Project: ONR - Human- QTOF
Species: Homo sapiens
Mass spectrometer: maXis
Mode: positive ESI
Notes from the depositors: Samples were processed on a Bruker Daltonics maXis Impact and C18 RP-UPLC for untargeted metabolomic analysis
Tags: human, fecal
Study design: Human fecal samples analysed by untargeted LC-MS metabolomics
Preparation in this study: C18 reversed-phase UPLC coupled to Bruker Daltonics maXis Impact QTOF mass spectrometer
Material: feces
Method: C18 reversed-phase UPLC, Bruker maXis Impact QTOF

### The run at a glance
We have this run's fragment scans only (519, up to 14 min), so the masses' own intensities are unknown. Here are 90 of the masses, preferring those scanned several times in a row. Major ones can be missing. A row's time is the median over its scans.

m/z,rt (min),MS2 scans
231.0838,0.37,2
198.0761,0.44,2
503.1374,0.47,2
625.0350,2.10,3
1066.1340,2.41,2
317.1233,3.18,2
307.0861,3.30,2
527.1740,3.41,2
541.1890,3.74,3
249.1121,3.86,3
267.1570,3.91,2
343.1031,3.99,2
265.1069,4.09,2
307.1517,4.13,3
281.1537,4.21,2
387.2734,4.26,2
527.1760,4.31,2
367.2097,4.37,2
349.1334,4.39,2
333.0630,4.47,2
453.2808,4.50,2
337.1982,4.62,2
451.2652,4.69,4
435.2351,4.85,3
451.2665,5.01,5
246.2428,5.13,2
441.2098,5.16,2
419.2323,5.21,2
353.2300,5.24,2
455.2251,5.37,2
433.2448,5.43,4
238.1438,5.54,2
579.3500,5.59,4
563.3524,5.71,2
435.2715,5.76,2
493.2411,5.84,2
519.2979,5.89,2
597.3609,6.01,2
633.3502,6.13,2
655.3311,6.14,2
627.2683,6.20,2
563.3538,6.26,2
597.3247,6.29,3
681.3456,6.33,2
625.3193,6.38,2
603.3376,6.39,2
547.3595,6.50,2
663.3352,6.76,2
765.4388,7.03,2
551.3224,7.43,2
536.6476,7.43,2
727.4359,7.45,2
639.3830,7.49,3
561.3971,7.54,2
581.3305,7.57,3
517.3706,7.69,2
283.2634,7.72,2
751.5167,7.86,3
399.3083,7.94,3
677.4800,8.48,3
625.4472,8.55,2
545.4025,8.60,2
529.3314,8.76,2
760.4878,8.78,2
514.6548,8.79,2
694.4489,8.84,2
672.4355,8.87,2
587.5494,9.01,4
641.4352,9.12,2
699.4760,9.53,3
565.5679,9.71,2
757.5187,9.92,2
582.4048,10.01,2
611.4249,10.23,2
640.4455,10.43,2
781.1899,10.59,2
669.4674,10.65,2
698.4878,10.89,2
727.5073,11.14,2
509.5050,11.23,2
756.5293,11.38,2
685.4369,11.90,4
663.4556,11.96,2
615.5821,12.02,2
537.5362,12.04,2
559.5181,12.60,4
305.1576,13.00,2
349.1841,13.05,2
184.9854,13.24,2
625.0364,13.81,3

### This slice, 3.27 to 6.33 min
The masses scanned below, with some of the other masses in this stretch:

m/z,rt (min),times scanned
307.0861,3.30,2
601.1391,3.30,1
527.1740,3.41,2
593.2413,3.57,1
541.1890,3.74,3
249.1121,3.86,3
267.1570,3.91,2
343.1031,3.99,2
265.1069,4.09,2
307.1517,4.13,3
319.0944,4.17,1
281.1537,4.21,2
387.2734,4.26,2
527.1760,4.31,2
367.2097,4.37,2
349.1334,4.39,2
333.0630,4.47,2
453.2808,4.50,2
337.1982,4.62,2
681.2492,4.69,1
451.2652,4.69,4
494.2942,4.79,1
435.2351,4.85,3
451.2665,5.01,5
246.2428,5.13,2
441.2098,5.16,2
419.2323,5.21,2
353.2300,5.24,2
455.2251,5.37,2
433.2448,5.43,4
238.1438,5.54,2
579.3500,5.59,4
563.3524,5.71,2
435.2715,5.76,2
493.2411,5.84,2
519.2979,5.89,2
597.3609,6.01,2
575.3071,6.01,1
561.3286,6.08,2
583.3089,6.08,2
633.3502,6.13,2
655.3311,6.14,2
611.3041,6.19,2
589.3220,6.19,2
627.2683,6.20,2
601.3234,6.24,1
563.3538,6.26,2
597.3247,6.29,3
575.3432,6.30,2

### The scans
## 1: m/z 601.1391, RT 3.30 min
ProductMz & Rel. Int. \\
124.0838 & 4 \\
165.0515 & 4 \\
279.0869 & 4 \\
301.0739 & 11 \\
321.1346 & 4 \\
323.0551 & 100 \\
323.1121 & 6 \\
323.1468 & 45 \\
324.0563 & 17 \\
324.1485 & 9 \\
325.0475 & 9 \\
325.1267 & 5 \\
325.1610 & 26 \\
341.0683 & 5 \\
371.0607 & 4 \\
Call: Ranked ion formulas (unconfirmed): C19H30N4O16P+, score 0.13.

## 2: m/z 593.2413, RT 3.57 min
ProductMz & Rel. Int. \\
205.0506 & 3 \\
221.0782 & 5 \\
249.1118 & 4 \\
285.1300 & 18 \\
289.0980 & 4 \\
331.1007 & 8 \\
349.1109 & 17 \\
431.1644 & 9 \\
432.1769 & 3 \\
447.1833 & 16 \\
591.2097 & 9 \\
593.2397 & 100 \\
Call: Neutral losses: C6H10O4 to 447.1833. Ranked ion formulas (unconfirmed): C24H42NaO15+, score 0.10.

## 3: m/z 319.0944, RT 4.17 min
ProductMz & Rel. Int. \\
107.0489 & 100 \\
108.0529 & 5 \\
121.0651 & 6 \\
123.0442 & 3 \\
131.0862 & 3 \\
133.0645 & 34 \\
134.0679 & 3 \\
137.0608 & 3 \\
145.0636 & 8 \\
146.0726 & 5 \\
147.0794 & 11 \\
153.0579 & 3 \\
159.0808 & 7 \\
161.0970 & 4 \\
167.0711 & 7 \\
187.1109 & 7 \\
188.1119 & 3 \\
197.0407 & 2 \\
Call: Ranked ion formulas (unconfirmed): C15H15N2O6+, score 0.15.

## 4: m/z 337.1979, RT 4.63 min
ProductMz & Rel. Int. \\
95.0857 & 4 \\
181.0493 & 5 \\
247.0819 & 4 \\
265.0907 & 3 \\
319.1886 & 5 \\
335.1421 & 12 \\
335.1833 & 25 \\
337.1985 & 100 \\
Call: Tentative composition C17H30NaO5+. A better scan would help confirm this.

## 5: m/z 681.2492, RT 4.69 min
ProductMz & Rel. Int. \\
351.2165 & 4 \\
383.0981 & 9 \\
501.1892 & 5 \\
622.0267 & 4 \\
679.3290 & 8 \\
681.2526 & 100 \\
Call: C34H42NaO13+; most likely C34H42O13 as [M+Na]+. No structure assigned. This ion alone may not settle the call.
Peak assignments:
  681.2526: precursor
  501.1892: C28H30NaO7+
  383.0981: C17H19O10+

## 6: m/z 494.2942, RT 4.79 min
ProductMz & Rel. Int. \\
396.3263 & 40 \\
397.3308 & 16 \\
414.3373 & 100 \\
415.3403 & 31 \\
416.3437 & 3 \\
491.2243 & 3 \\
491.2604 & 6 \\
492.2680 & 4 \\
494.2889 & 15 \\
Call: C27H44NO5S+; most likely C27H43NO5S as [M+H]+. No structure assigned.
Peak assignments:
  494.2889: precursor
  414.3373: C27H44NO2+ (SO3 lost)
  396.3263: C27H42NO+ (H2O4S lost)

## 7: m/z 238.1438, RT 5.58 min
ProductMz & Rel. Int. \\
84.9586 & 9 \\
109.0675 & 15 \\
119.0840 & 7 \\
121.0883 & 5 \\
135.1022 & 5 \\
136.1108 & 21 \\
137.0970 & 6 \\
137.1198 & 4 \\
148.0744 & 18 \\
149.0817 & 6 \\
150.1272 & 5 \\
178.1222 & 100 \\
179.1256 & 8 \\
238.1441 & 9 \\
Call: C13H20NO3+; most likely C13H19NO3 as [M+H]+. No structure assigned.
Peak assignments:
  238.1441: precursor
  178.1222: C11H16NO+ (C2H4O2 lost)
  150.1272: C10H16N+ (C3H4O3 lost)
  148.0744: C9H10NO+ (C4H10O2 lost)
  137.0970: C9H13O+
  136.1108: C9H14N+
  135.1022: C6H15O3+

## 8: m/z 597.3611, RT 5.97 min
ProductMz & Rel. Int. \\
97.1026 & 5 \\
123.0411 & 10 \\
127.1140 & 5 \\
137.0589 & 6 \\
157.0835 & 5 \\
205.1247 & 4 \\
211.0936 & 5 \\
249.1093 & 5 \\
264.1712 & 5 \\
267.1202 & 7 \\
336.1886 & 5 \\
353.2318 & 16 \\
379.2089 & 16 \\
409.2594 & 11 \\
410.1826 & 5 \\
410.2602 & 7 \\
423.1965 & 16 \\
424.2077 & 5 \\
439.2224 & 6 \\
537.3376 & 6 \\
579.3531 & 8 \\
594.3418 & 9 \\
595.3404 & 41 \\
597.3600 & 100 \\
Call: Tentative composition C33H49N4O6+. Class: Tetrapyrroles and derivatives. A better scan would help confirm this.
Peak assignments:
  597.3600: precursor
  579.3531: C33H47N4O5+ (H2O lost)
  439.2224: C25H31N2O5+
  424.2077: C23H28N4O4+•
  410.2602: C30H34O+•
  410.1826: C23H26N2O5+•
  379.2089: C21H31O6+
  267.1202: C12H17N3O4+•
  264.1712: C14H22N3O2+
  249.1093: C9H17N2O6+
  211.0936: C6H15N2O6+
  137.0589: C8H9O2+
  123.0411: C2H7N2O4+

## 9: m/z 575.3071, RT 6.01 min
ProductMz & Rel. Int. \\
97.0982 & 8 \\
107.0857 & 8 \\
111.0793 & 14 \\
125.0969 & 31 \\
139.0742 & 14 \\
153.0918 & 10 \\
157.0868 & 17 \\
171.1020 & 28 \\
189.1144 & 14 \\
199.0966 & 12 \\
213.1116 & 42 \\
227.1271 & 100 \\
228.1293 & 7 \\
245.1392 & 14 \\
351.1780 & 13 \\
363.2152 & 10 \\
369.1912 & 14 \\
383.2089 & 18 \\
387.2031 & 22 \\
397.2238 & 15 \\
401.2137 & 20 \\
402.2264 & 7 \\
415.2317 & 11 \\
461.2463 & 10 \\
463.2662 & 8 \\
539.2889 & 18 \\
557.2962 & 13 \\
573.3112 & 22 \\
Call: Tentative composition C28H47O12+.
Peak assignments:
  557.2962: C28H45O11+ (H2O lost)
  463.2662: C26H39O7+
  415.2317: C21H35O8+
  401.2137: C20H33O8+
  397.2238: C21H33O7+
  387.2031: C19H31O8+
  383.2089: C20H31O7+
  369.1912: C19H29O7+
  363.2152: C21H31O5+
  351.1780: C19H27O6+
  245.1392: C12H21O5+
  227.1271: C12H19O4+
  213.1116: C11H17O4+
  199.0966: C10H15O4+
  171.1020: C9H15O3+
  157.0868: C8H13O3+
  153.0918: C9H13O2+
  139.0742: C8H11O2+
  125.0969: C8H13O+
  111.0793: C7H11O+
  107.0857: C8H11+

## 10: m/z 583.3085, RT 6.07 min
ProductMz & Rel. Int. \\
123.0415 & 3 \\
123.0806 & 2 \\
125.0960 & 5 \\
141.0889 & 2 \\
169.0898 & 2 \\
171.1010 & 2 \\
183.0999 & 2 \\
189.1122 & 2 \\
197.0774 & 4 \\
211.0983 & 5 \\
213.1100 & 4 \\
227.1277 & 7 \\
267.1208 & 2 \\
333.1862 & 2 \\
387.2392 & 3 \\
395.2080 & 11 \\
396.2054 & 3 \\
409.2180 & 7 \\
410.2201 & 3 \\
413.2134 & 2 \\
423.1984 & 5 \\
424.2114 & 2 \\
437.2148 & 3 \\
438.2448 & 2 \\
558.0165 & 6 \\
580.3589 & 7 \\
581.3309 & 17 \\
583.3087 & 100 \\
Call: The ion is C28H48NaO11+. Class: Glycerolipids. A better scan would help confirm this.
Peak assignments:
  583.3087: precursor
  437.2148: C21H34NaO8+
  423.1984: C20H32NaO8+
  409.2180: C20H34NaO7+
  395.2080: C21H31O7+
  387.2392: C20H35O7+
  333.1862: C14H30NaO7+
  227.1277: C12H19O4+
  213.1100: C9H18NaO4+
  197.0774: C8H14NaO4+
  189.1122: C9H17O4+
  171.1010: C9H15O3+
  141.0889: C6H14NaO2+
  125.0960: C8H13O+
  123.0806: C8H11O+
  123.0415: C5H8NaO2+

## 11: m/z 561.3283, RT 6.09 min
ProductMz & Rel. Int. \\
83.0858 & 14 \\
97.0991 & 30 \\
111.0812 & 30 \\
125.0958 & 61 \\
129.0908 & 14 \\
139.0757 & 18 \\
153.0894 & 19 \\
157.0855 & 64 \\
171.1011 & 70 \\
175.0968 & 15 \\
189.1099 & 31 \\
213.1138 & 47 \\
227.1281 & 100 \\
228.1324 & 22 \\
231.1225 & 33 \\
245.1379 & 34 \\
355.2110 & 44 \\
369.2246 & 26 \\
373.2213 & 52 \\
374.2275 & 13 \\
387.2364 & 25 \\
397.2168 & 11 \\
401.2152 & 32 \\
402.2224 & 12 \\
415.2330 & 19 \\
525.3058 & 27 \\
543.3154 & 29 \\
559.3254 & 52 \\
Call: Neutral losses: H2O to 543.3154, 2 H2O to 525.3058. Fragments with one fitting formula: 111.0812 C7H11O+, 83.0858 C6H11+. Ranked ion formulas (unconfirmed): C29H45N4O7+, score 0.10.

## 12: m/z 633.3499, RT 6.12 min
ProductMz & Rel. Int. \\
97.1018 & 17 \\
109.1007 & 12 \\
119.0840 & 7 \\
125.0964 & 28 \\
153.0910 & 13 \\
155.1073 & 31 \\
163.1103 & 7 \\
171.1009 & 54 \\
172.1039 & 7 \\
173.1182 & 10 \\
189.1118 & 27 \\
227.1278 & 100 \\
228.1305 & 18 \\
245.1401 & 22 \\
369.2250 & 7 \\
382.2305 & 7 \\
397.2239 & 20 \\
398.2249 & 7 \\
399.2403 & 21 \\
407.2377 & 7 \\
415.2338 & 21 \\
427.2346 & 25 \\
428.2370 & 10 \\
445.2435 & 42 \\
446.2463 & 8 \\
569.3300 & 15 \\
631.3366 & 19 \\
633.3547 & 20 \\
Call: Tentative composition C31H53O13+.
Peak assignments:
  633.3547: precursor
  569.3300: C30H49O10+ (CH2O2 + H2O lost)
  445.2435: C22H37O9+
  427.2346: C22H35O8+
  415.2338: C21H35O8+
  399.2403: C21H35O7+
  397.2239: C21H33O7+
  369.2250: C20H33O6+
  227.1278: C12H19O4+
  189.1118: C9H17O4+
  173.1182: C9H17O3+
  171.1009: C9H15O3+
  163.1103: C11H15O+
  155.1073: C9H15O2+
  153.0910: C9H13O2+
  125.0964: C8H13O+
  109.1007: C8H13+
  97.1018: C7H13+

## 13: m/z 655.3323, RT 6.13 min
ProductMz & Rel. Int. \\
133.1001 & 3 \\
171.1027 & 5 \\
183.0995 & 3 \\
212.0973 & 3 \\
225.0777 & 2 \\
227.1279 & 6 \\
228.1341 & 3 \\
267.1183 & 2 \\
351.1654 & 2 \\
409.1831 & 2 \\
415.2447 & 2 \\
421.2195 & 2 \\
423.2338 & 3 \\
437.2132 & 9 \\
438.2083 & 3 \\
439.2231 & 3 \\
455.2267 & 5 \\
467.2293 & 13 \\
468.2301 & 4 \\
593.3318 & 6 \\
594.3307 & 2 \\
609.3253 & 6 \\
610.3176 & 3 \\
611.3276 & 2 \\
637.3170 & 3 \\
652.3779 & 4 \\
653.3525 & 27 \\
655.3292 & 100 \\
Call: Tentative composition C31H52NaO13+.
Peak assignments:
  655.3292: precursor
  637.3170: C31H50NaO12+ (H2O lost)
  609.3253: C30H50NaO11+ (CH2O2 lost)
  593.3318: C30H50NaO10+ (CH2O3 lost)
  467.2293: C24H35O9+
  423.2338: C21H36NaO7+
  415.2447: C23H36NaO5+
  351.1654: C15H27O9+
  227.1279: C12H19O4+
  183.0995: C8H16NaO3+
  171.1027: C9H15O3+
  133.1001: C10H13+

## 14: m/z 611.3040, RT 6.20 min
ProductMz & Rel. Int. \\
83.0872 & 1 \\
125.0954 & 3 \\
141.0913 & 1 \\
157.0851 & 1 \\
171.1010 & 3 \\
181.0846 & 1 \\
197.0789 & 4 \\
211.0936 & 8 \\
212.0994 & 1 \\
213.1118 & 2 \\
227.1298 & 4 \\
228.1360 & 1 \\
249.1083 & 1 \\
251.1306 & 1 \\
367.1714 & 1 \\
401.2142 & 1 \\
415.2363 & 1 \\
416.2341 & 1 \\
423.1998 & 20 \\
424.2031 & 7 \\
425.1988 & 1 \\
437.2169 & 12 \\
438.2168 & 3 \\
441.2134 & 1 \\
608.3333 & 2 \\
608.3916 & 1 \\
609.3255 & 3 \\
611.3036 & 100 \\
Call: Tentative composition C29H48NaO12+.
Peak assignments:
  611.3036: precursor
  367.1714: C17H28NaO7+
  213.1118: C11H17O4+
  211.0936: C9H16NaO4+
  197.0789: C8H14NaO4+
  171.1010: C9H15O3+
  157.0851: C8H13O3+
  125.0954: C8H13O+

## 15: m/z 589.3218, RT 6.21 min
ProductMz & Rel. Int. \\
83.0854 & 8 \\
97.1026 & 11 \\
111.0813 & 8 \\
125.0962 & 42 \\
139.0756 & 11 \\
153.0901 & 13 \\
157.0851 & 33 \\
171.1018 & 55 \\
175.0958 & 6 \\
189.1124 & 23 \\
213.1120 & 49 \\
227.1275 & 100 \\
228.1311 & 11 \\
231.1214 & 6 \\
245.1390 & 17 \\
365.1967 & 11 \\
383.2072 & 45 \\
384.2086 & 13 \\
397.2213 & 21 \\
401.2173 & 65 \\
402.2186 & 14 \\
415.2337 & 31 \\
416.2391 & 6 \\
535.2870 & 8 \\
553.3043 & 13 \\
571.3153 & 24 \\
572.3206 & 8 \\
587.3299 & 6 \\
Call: Tentative composition C29H49O12+.
Peak assignments:
  553.3043: C29H45O10+ (2 H2O lost)
  535.2870: C29H43O9+ (3 H2O lost)
  415.2337: C21H35O8+
  401.2173: C20H33O8+
  397.2213: C21H33O7+
  383.2072: C20H31O7+
  365.1967: C20H29O6+
  245.1390: C12H21O5+
  231.1214: C11H19O5+
  227.1275: C12H19O4+
  213.1120: C11H17O4+
  189.1124: C9H17O4+
  175.0958: C8H15O4+
  171.1018: C9H15O3+
  157.0851: C8H13O3+
  153.0901: C9H13O2+
  139.0756: C8H11O2+
  125.0962: C8H13O+
  111.0813: C7H11O+
  83.0854: C6H11+

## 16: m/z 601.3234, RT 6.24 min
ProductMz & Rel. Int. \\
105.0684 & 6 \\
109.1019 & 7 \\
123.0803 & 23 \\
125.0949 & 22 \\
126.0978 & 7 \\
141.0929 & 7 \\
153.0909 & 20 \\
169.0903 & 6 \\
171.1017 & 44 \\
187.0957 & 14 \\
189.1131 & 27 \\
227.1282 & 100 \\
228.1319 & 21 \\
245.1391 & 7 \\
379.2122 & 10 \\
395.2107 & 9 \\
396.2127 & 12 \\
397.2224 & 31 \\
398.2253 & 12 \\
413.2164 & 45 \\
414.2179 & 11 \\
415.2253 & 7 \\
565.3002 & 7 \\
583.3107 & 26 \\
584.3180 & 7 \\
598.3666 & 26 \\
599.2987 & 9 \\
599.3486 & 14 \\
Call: Tentative composition C30H49O12+.
Peak assignments:
  583.3107: C30H47O11+ (H2O lost)
  565.3002: C30H45O10+ (2 H2O lost)
  413.2164: C21H33O8+
  397.2224: C21H33O7+
  396.2127: C21H32O7+•
  379.2122: C21H31O6+
  245.1391: C12H21O5+
  227.1282: C12H19O4+
  189.1131: C9H17O4+
  187.0957: C9H15O4+
  171.1017: C9H15O3+
  153.0909: C9H13O2+
  125.0949: C8H13O+
  123.0803: C8H11O+
  109.1019: C8H13+

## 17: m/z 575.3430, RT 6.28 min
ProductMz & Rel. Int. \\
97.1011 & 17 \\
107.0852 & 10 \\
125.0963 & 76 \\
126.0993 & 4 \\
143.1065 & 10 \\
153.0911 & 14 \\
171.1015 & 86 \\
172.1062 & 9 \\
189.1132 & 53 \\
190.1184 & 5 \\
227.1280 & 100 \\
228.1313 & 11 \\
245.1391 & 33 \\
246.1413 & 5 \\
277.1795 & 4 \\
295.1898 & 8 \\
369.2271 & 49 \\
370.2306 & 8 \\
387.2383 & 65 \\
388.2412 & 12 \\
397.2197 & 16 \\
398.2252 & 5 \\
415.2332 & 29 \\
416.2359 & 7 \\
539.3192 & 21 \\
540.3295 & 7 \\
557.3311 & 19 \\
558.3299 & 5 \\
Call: Tentative composition C29H51O11+.
Peak assignments:
  557.3311: C29H49O10+ (H2O lost)
  539.3192: C29H47O9+ (2 H2O lost)
  415.2332: C21H35O8+
  397.2197: C21H33O7+
  387.2383: C20H35O7+
  369.2271: C20H33O6+
  295.1898: C17H27O4+
  277.1795: C17H25O3+
  245.1391: C12H21O5+
  227.1280: C12H19O4+
  189.1132: C9H17O4+
  171.1015: C9H15O3+
  153.0911: C9H13O2+
  143.1065: C8H15O2+
  125.0963: C8H13O+
  107.0852: C8H11+
  97.1011: C7H13+

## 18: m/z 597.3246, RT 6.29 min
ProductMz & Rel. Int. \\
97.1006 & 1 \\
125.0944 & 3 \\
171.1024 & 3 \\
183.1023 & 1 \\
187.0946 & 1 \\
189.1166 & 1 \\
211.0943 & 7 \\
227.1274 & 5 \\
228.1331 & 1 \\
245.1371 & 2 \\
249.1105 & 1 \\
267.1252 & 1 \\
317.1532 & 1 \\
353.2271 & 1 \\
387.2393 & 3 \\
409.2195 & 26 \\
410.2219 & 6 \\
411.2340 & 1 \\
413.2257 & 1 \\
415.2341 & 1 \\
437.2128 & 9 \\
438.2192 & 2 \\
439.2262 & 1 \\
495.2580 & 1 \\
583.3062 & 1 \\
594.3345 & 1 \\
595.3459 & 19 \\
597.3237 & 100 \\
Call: Tentative composition C29H50NaO11+.
Peak assignments:
  597.3237: precursor
  583.3062: C28H48NaO11+ (CH2 lost)
  437.2128: C21H34NaO8+
  415.2341: C21H35O8+
  387.2393: C20H35O7+
  227.1274: C12H19O4+
  211.0943: C9H16NaO4+
  183.1023: C10H15O3+
  171.1024: C9H15O3+
  125.0944: C6H14NaO+
  97.1006: C7H13+

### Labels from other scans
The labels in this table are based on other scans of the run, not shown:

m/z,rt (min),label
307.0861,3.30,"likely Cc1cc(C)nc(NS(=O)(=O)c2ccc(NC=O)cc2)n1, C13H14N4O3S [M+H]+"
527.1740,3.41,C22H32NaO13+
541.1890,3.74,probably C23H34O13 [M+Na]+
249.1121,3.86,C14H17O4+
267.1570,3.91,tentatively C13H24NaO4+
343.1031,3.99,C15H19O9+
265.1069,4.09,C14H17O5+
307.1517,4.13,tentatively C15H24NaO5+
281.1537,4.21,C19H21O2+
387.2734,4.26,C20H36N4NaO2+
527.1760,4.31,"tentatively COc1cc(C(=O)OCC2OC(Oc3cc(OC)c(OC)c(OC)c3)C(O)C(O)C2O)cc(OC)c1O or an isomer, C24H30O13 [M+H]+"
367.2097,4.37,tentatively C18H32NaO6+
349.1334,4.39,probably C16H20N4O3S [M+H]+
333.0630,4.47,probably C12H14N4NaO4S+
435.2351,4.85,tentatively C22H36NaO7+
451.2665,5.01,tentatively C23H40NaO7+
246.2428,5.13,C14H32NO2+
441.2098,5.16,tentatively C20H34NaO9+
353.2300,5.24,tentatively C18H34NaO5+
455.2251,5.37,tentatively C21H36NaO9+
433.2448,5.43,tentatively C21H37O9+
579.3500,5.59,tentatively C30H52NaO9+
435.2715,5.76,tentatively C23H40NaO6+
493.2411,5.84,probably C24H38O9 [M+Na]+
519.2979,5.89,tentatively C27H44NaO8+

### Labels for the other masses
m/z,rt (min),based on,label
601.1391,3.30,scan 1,unlabelled
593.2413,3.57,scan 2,unlabelled
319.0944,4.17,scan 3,unlabelled
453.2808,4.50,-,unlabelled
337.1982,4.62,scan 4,tentatively C17H30NaO5+
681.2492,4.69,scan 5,probably C34H42O13 [M+Na]+
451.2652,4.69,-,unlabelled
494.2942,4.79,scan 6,probably C27H43NO5S [M+H]+
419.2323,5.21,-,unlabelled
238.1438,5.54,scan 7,probably C13H19NO3 [M+H]+
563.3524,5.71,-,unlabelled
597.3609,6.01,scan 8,tentatively C33H49N4O6+
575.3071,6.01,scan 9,tentatively C28H47O12+
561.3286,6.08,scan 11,unlabelled
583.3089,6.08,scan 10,probably C28H48NaO11+
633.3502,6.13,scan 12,tentatively C31H53O13+
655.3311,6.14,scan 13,tentatively C31H52NaO13+
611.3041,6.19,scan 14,tentatively C29H48NaO12+
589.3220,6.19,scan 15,tentatively C29H49O12+
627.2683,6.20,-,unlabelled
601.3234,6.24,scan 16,tentatively C30H49O12+
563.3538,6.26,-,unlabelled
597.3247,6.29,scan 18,tentatively C29H50NaO11+
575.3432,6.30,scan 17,tentatively C29H51O11+